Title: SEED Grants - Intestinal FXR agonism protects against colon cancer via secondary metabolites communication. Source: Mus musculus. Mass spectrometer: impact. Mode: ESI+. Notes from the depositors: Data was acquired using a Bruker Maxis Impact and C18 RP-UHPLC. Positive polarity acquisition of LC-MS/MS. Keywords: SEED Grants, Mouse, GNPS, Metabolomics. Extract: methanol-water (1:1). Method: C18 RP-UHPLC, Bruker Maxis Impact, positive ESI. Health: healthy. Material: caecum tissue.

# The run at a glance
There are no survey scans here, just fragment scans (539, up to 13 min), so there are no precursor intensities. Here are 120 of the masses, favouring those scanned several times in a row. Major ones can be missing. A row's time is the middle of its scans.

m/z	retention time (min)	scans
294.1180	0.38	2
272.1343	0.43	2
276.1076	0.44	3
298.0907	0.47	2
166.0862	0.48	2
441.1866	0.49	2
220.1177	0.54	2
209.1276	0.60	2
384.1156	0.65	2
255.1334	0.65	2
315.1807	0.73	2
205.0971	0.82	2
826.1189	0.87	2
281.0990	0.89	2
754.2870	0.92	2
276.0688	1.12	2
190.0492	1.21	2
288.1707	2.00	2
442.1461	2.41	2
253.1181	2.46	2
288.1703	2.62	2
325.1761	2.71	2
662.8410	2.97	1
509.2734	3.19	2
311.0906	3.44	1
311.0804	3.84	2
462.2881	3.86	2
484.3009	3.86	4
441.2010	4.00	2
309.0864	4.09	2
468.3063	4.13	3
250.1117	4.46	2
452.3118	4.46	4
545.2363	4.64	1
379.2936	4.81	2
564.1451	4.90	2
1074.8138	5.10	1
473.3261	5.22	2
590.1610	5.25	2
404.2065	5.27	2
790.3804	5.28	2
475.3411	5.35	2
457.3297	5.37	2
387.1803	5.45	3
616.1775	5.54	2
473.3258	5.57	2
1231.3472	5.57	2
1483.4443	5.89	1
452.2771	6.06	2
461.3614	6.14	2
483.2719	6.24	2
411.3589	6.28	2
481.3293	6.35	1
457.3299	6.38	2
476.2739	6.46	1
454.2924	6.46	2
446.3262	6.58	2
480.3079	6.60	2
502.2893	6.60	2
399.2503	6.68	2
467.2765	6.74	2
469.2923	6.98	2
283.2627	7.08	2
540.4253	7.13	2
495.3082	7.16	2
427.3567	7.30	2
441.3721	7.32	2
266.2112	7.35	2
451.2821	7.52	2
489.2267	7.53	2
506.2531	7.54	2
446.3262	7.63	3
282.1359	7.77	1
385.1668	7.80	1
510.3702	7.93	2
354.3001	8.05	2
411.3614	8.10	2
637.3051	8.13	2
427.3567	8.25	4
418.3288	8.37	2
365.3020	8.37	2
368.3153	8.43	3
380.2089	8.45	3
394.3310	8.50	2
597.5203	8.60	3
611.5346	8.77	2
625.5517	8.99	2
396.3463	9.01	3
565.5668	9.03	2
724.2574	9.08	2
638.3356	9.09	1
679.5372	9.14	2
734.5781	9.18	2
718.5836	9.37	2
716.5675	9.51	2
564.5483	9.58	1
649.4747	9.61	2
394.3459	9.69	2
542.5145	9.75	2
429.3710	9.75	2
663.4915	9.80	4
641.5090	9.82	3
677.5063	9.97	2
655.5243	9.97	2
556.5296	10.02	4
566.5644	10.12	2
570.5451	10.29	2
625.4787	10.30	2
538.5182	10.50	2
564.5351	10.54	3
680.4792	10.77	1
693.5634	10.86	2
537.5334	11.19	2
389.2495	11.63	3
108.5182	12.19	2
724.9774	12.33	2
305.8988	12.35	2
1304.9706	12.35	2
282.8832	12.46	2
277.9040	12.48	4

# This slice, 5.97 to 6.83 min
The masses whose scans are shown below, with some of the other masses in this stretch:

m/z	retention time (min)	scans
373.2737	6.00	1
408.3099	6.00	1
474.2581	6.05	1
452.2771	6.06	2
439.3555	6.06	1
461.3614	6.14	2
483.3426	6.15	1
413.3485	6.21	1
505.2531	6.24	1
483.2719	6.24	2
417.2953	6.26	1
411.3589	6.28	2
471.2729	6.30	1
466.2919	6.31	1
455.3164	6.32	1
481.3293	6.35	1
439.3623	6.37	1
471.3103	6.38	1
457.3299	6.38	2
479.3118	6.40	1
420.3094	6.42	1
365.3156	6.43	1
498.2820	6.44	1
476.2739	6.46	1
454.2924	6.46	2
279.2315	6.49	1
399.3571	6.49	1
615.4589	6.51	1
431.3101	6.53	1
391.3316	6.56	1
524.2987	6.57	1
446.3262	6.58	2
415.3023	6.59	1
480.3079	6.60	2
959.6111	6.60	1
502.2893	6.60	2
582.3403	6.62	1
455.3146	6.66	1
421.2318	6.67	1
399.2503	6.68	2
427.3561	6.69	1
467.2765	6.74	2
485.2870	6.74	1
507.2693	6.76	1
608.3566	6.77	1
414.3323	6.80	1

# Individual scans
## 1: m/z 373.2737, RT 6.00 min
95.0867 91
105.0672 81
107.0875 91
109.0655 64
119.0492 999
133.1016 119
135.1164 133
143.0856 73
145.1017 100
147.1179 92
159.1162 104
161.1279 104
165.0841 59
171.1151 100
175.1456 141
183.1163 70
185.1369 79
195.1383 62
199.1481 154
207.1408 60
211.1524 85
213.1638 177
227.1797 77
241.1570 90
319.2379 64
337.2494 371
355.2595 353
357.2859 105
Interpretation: Ion formula C24H37O3+; adduct and structure open. (p = 1.00). Likely class: Steroids and steroid derivatives.
Ranked candidates:
0.07 cholic acid, CC(CCC(=O)O)C1CCC2C3C(O)CC4CC(O)CCC4(C)C3CC(O)C12C as [M+H-2H2O]+
0.04 3a,7k-chenodeoxy-cholic-acid, CC(CCC(=O)O)C1CCC2C3C(=O)CC4CC(O)CCC4(C)C3CCC12C as [M+H-H2O]+
0.89 other
Peak assignments:
109.0655 C7H9O+
119.0492 C8H7O+
133.1016 C10H13+
135.1164 C10H15+
143.0856 C11H11+
145.1017 C11H13+
159.1162 C12H15+
183.1163 C14H15+ loss of C10H22O3
195.1383 C12H19O2+ loss of C12H18O
199.1481 C15H19+ loss of C9H18O3
213.1638 C16H21+ loss of C8H16O3
227.1797 C17H23+ loss of C7H14O3

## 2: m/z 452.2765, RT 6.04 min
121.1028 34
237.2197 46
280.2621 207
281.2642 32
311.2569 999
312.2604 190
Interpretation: Level 3: LPE 16:1 | C21H42NO7P | [M+H]+.
Peak assignments:
280.2621 C18H34NO+ loss of C3H9O6P
311.2569 C19H35O3+ loss of C2H8NO4P

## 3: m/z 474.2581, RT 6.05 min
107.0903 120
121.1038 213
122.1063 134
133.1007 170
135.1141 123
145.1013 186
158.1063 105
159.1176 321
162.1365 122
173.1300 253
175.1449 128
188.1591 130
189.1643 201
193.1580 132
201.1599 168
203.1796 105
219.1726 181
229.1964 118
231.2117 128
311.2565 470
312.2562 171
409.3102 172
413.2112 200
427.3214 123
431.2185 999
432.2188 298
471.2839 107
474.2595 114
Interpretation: Comes out with scan 2, and the two masses fit one molecule, C21H42NO7P, as [M+H]+ there and [M+Na]+ here. Likely the lipid LPE 16:1 (C21H42NO7P, [M+Na]+). Another ion of the same compound would help confirm this. (p = 0.84).
Peak assignments:
133.1007 C10H13+
145.1013 C11H13+
159.1176 C12H15+
189.1643 C14H21+
193.1580 C13H21O+
203.1796 C15H23+
219.1726 C13H24NaO+
311.2565 C17H36NaO3+ loss of C4H6NO4P
431.2185 C19H37NaO7P+ loss of C2H5N
474.2595 precursor

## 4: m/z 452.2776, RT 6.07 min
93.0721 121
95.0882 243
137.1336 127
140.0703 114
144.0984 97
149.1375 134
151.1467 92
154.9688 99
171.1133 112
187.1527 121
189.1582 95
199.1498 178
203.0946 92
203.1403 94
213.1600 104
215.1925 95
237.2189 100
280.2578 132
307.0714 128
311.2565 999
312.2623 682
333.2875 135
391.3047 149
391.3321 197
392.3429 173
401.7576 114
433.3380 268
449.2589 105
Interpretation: lysophosphatidylethanolamine; LPE 16:1; C21H42NO7P; [M+H]+.
Peak assignments:
140.0703 C7H10NO2+

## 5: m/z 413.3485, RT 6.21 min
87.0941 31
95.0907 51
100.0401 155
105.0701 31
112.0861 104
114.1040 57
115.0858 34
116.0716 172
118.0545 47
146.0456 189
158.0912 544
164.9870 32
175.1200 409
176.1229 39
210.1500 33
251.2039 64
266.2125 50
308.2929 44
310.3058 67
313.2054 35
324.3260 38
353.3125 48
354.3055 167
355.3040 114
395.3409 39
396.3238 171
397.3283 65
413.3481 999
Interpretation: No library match. No confident formula. Small ions: 115.0858 C5H11N2O+, 105.0701 C8H9+.

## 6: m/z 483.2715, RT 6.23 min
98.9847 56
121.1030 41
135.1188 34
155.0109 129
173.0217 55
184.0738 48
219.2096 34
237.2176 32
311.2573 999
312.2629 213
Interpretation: Tentatively the lipid LPG 16:1 (C22H43O9P, [M+H]+). (p = 0.51).
Peak assignments:
98.9847 H4O4P+
155.0109 C3H8O5P+
173.0217 C3H10O6P+
311.2573 C19H35O3+ loss of C3H9O6P

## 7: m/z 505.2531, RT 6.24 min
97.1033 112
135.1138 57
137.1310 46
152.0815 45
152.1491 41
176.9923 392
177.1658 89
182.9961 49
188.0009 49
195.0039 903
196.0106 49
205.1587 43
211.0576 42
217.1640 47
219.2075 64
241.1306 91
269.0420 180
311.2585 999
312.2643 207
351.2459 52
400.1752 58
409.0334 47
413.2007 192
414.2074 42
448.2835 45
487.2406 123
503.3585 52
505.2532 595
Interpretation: Elutes with scan 6, and the two masses fit one molecule, C22H43O9P, as [M+H]+ there and [M+Na]+ here. [M+Na]+ of LPG 16:1, C22H43O9P. (p = 0.91).
Peak assignments:
176.9923 C3H7NaO5P+
205.1587 C14H21O+
211.0576 C8H12NaO5+
311.2585 C19H35O3+ loss of C3H8NaO6P
505.2532 precursor

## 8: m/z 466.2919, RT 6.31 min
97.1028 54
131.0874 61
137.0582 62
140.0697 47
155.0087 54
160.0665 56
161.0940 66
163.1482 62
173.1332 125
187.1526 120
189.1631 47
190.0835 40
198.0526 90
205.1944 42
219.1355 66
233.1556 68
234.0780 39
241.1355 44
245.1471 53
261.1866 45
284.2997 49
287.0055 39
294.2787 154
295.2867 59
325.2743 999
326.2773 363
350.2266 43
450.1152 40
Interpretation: lysophosphatidylethanolamine; LPE 17:1; C22H44NO7P; [M+H]+.
Peak assignments:
140.0697 C7H10NO2+
163.1482 C12H19+
173.1332 C13H17+
189.1631 C14H21+
198.0526 C5H13NO5P+
205.1944 C15H25+
294.2787 C19H36NO+ loss of C3H9O6P
325.2743 C20H37O3+ loss of C2H8NO4P

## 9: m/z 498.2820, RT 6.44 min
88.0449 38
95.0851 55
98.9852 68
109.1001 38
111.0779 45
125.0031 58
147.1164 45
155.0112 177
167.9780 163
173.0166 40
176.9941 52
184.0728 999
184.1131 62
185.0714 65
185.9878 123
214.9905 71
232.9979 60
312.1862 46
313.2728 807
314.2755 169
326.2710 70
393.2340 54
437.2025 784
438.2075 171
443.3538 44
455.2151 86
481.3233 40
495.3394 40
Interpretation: Tentatively the lipid LPS 16:0 (C22H44NO9P, [M+H]+). (p = 0.63).
Peak assignments:
95.0851 C7H11+
147.1164 C11H15+
155.0112 C3H8O5P+
176.9941 C5H6O5P+
184.0728 C5H15NO4P+
313.2728 C19H37O3+ loss of C3H8NO6P

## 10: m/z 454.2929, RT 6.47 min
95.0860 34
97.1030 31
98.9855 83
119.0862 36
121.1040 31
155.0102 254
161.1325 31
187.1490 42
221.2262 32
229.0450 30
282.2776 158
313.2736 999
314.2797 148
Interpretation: Lipid: LPE 16:0 (C21H44NO7P, [M+H]+).
Peak assignments:
155.0102 C3H8O5P+
187.1490 C14H19+
313.2736 C19H37O3+ loss of C2H8NO4P

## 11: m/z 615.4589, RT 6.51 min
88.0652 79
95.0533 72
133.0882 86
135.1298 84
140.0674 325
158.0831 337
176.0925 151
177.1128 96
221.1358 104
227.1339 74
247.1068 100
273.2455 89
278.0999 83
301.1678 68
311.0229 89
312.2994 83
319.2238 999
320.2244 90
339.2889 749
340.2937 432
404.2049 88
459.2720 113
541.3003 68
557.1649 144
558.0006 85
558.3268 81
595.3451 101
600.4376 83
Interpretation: Ion formula C36H64NaO6+; adduct and structure open. A better scan would help confirm this. (p = 0.94).
Peak assignments:
319.2238 C18H32NaO3+
339.2889 C21H39O3+
459.2720 C25H40NaO6+ loss of C11H24

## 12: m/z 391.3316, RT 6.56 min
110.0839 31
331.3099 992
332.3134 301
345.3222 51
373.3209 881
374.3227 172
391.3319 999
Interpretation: Ion formula C24H43N2O2+; adduct and structure open. (p = 0.99).
Peak assignments:
331.3099 C22H39N2+ loss of C2H4O2
373.3209 C24H41N2O+ loss of H2O
391.3319 precursor

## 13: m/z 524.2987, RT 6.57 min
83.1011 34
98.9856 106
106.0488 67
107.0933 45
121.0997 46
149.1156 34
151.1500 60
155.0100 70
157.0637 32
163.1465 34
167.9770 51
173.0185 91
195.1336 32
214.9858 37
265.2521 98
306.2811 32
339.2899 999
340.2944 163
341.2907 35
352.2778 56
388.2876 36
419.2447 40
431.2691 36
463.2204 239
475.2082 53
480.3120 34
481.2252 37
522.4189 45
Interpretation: Ion formula C24H47NO9P+; adduct and structure open. (p = 0.99).
Peak assignments:
106.0488 C3H8NO3+
155.0100 C3H8O5P+
265.2521 C18H33O+
339.2899 C21H39O3+ loss of C3H8NO6P

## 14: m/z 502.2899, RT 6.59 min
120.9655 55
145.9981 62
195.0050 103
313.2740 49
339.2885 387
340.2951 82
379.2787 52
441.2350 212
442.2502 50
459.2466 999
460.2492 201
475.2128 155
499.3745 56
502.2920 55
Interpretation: Likely formula C23H46NO7P ([M+Na]+, ion C23H46NNaO7P+). (p = 0.97).
Peak assignments:
145.9981 C2H6NNaO3P+
313.2740 C19H37O3+ loss of C4H9NNaO4P
339.2885 C21H39O3+ loss of C2H7NNaO4P
459.2466 C21H41NaO7P+ loss of C2H5N
502.2920 precursor

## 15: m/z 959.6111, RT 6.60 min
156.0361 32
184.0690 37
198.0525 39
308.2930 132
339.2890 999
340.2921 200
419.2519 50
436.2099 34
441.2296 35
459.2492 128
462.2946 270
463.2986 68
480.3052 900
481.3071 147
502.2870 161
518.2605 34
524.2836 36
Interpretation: Comes out with scan 14, and together they fit one molecule, C23H46NO7P, as [M+Na]+ there and [2M+H]+ here. The ion is then C46H93N2O14P2+.
Peak assignments:
339.2890 C21H39O3+
419.2519 C16H40N2O8P+

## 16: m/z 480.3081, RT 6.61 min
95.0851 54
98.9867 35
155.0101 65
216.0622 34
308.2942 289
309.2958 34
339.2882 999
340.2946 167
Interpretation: Appears at about the same time as scan 14, and the two masses fit one molecule, C23H46NO7P, as [M+Na]+ there and [M+H]+ here. Level 3: LPE 18:1 | C23H46NO7P | [M+H]+.
Peak assignments:
95.0851 C7H11+
155.0101 C3H8O5P+
308.2942 C20H38NO+ loss of C3H9O6P
339.2882 C21H39O3+ loss of C2H8NO4P

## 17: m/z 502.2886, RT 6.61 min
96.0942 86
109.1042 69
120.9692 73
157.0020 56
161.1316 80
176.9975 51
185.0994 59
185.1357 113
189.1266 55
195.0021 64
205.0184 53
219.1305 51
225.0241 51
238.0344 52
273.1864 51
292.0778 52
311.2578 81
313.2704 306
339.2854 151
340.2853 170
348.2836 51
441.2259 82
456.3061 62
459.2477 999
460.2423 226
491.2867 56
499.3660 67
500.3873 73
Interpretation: Appears at about the same time as scan 16, and the two masses fit one molecule, C23H46NO7P, as [M+H]+ there and [M+Na]+ here. Likely the lipid LPE 18:1 (C23H46NO7P, [M+Na]+). (p = 0.76).
Peak assignments:
120.9692 C2H2O4P+
157.0020 C4H7NaO3P+
161.1316 C12H17+
189.1266 C13H17O+
195.0021 C3H9NaO6P+
311.2578 C19H35O3+ loss of C4H11NNaO4P
339.2854 C19H40NaO3+ loss of C4H6NO4P
340.2853 C20H38NO3+ loss of C3H8NaO4P
459.2477 C21H41NaO7P+ loss of C2H5N
460.2423 C20H40NNaO7P+ loss of C3H6

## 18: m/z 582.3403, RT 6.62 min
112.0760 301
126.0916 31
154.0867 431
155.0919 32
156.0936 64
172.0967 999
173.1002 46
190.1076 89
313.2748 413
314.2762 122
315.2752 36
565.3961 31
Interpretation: Likely formula C27H52NO10P ([M+H]+, ion C27H53NO10P+). (p = 0.91). Likely class: Glycerophospholipids.
Ranked candidates for C27H52NO10P [M+H]+:
0.13 CCCCCCCCCCCCCCCC(=O)OCC(O)COP(=O)(O)OCC(NC(=O)CCCC)C(=O)O
0.87 other
Peak assignments:
112.0760 C6H10NO+
154.0867 C8H12NO2+
172.0967 C8H14NO3+
190.1076 C8H16NO4+
313.2748 C19H37O3+

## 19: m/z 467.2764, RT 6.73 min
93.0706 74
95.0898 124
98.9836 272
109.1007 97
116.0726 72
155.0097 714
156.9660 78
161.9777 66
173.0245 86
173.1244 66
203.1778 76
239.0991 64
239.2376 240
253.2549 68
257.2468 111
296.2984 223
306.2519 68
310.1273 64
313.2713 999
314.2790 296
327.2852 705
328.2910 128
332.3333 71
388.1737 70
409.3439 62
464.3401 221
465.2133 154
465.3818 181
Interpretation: Tentative composition C22H44O8P+. Another ion of the same compound would help confirm this.

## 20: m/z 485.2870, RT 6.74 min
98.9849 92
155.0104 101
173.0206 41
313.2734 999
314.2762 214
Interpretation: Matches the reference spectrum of LPG 16:0: C22H45O9P, ion [M+H]+. Class: lysophosphatidylglycerol.
Peak assignments:
155.0104 C3H8O5P+
173.0206 C3H10O6P+
313.2734 C19H37O3+ loss of C3H9O6P

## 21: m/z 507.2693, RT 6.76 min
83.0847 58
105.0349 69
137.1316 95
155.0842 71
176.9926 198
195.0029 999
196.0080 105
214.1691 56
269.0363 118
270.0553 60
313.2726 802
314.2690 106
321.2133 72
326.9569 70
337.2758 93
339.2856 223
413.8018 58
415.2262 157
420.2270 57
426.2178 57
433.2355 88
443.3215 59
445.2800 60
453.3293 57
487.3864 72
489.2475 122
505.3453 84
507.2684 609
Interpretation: Appears at about the same time as scan 20, and together they fit one molecule, C22H45O9P, as [M+H]+ there and [M+Na]+ here. Likely the lipid LPG 16:0 (C22H45O9P, [M+Na]+). (p = 0.73).
Peak assignments:
83.0847 C6H11+
137.1316 C10H17+
176.9926 C3H7NaO5P+
195.0029 C3H9NaO6P+
313.2726 C19H37O3+ loss of C3H8NaO6P
339.2856 C19H40NaO3+ loss of C3H5O6P
433.2355 C21H38O7P+
507.2684 precursor

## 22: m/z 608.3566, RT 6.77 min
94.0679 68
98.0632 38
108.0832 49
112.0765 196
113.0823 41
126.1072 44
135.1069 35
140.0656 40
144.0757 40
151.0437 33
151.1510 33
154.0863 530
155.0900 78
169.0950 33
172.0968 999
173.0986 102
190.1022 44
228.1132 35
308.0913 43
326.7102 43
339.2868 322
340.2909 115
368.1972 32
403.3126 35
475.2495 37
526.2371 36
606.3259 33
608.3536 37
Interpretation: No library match. No confident formula. Small ions: 172.0968 C8H14NO3+, 154.0863 C8H12NO2+.

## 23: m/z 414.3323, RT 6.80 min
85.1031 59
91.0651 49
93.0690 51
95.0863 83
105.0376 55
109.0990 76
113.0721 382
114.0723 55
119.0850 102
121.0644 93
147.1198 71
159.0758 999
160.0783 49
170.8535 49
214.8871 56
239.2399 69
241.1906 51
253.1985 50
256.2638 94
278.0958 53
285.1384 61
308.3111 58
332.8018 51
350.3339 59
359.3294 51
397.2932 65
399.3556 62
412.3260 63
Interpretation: Likely formula C22H43N3O4 ([M+H]+, ion C22H44N3O4+). (p = 0.91). Likely class: Carboxylic acids and derivatives.
Ranked candidates for C22H43N3O4 [M+H]+:
0.09 Citrulline-C16:0, CCCCCCCCCCCCCCCC(=O)NC(CCCNC(N)=O)C(=O)O (in silico)
0.91 other
Peak assignments:
93.0690 C7H9+
95.0863 C7H11+
119.0850 C9H11+
121.0644 C8H9O+
159.0758 C6H11N2O3+
241.1906 C13H25N2O2+ loss of C9H19NO2
256.2638 C16H34NO+ loss of C6H10N2O3

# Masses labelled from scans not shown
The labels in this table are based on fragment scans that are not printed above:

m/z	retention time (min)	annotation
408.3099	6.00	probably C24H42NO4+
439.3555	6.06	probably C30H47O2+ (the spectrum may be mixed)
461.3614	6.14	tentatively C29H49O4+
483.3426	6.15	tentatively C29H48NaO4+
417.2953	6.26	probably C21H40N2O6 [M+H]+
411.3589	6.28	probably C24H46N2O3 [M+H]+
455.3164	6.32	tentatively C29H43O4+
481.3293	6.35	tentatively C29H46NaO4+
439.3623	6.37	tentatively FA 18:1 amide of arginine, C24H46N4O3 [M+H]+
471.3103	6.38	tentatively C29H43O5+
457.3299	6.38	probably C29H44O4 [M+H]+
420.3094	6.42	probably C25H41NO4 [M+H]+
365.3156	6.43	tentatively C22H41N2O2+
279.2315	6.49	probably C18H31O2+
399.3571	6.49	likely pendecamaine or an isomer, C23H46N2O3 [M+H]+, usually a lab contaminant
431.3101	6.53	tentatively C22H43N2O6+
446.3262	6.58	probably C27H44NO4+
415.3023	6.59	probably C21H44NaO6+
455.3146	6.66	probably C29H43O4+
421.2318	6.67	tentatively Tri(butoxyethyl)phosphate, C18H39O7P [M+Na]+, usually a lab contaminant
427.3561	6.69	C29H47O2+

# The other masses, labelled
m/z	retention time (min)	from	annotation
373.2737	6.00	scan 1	C24H37O3+
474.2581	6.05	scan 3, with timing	probably [M+Na]+ of the molecule that gives 452.2771 (LPE 16:1)
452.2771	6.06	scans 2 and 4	LPE 16:1, C21H42NO7P [M+H]+
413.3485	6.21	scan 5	unassigned
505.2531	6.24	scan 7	LPG 16:1, C22H43O9P [M+Na]+
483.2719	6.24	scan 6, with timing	probably [M+H]+ of the molecule that gives 505.2531 (LPG 16:1)
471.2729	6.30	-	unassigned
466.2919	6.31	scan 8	LPE 17:1, C22H44NO7P [M+H]+
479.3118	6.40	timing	probably [M+Na]+ of the molecule that gives 457.3299 (C29H44O4)
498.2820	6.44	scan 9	tentatively LPS 16:0, C22H44NO9P [M+H]+
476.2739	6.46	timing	probably [M+Na]+ of the molecule that gives 454.2924 (LPE 16:0)
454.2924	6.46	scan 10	LPE 16:0, C21H44NO7P [M+H]+
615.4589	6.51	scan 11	probably C36H64NaO6+
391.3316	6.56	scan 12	C24H43N2O2+
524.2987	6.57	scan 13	C24H47NO9P+
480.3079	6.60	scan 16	LPE 18:1, C23H46NO7P [M+H]+
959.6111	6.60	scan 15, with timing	probably [2M+H]+ of the molecule that gives 480.3079 (LPE 18:1)
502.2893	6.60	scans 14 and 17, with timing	probably [M+Na]+ of the molecule that gives 480.3079 (LPE 18:1)
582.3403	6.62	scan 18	probably C27H52NO10P [M+H]+
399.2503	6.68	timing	probably [M+H]+ of the molecule that gives 421.2318 (tentatively Tri(butoxyethyl)phosphate), usually a lab contaminant
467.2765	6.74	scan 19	tentatively C22H44O8P+
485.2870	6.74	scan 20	putatively LPG 16:0, C22H45O9P [M+H]+
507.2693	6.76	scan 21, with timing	probably [M+Na]+ of the molecule that gives 485.2870 (putatively LPG 16:0)
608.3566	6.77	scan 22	unassigned
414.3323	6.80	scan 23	probably C22H43N3O4 [M+H]+

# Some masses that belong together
- At 6.06 min, 2 masses probably come from one molecule, LPE 16:1 (C21H42NO7P): 452.2771 [M+H]+ and 474.2581 [M+Na]+.
- At 6.24 min, 2 masses probably come from one molecule, LPG 16:1 (C22H43O9P): 505.2531 [M+Na]+ and 483.2719 [M+H]+.
- At 6.38 min, 2 masses probably come from one molecule, C29H44O4: 457.3299 [M+H]+ and 479.3118 [M+Na]+.
- At 6.46 min, 2 masses probably come from one molecule, LPE 16:0 (C21H44NO7P): 454.2924 [M+H]+ and 476.2739 [M+Na]+.
- At 6.60 min, 3 masses probably come from one molecule, LPE 18:1 (C23H46NO7P): 480.3079 [M+H]+, 502.2893 [M+Na]+ and 959.6111 [2M+H]+.
- At 6.67 min, 2 masses probably come from one molecule, tentatively Tri(butoxyethyl)phosphate (C18H39O7P), usually a lab contaminant: 421.2318 [M+Na]+ and 399.2503 [M+H]+.
- At 6.74 min, 2 masses probably come from one molecule, putatively LPG 16:0 (C22H45O9P): 485.2870 [M+H]+ and 507.2693 [M+Na]+.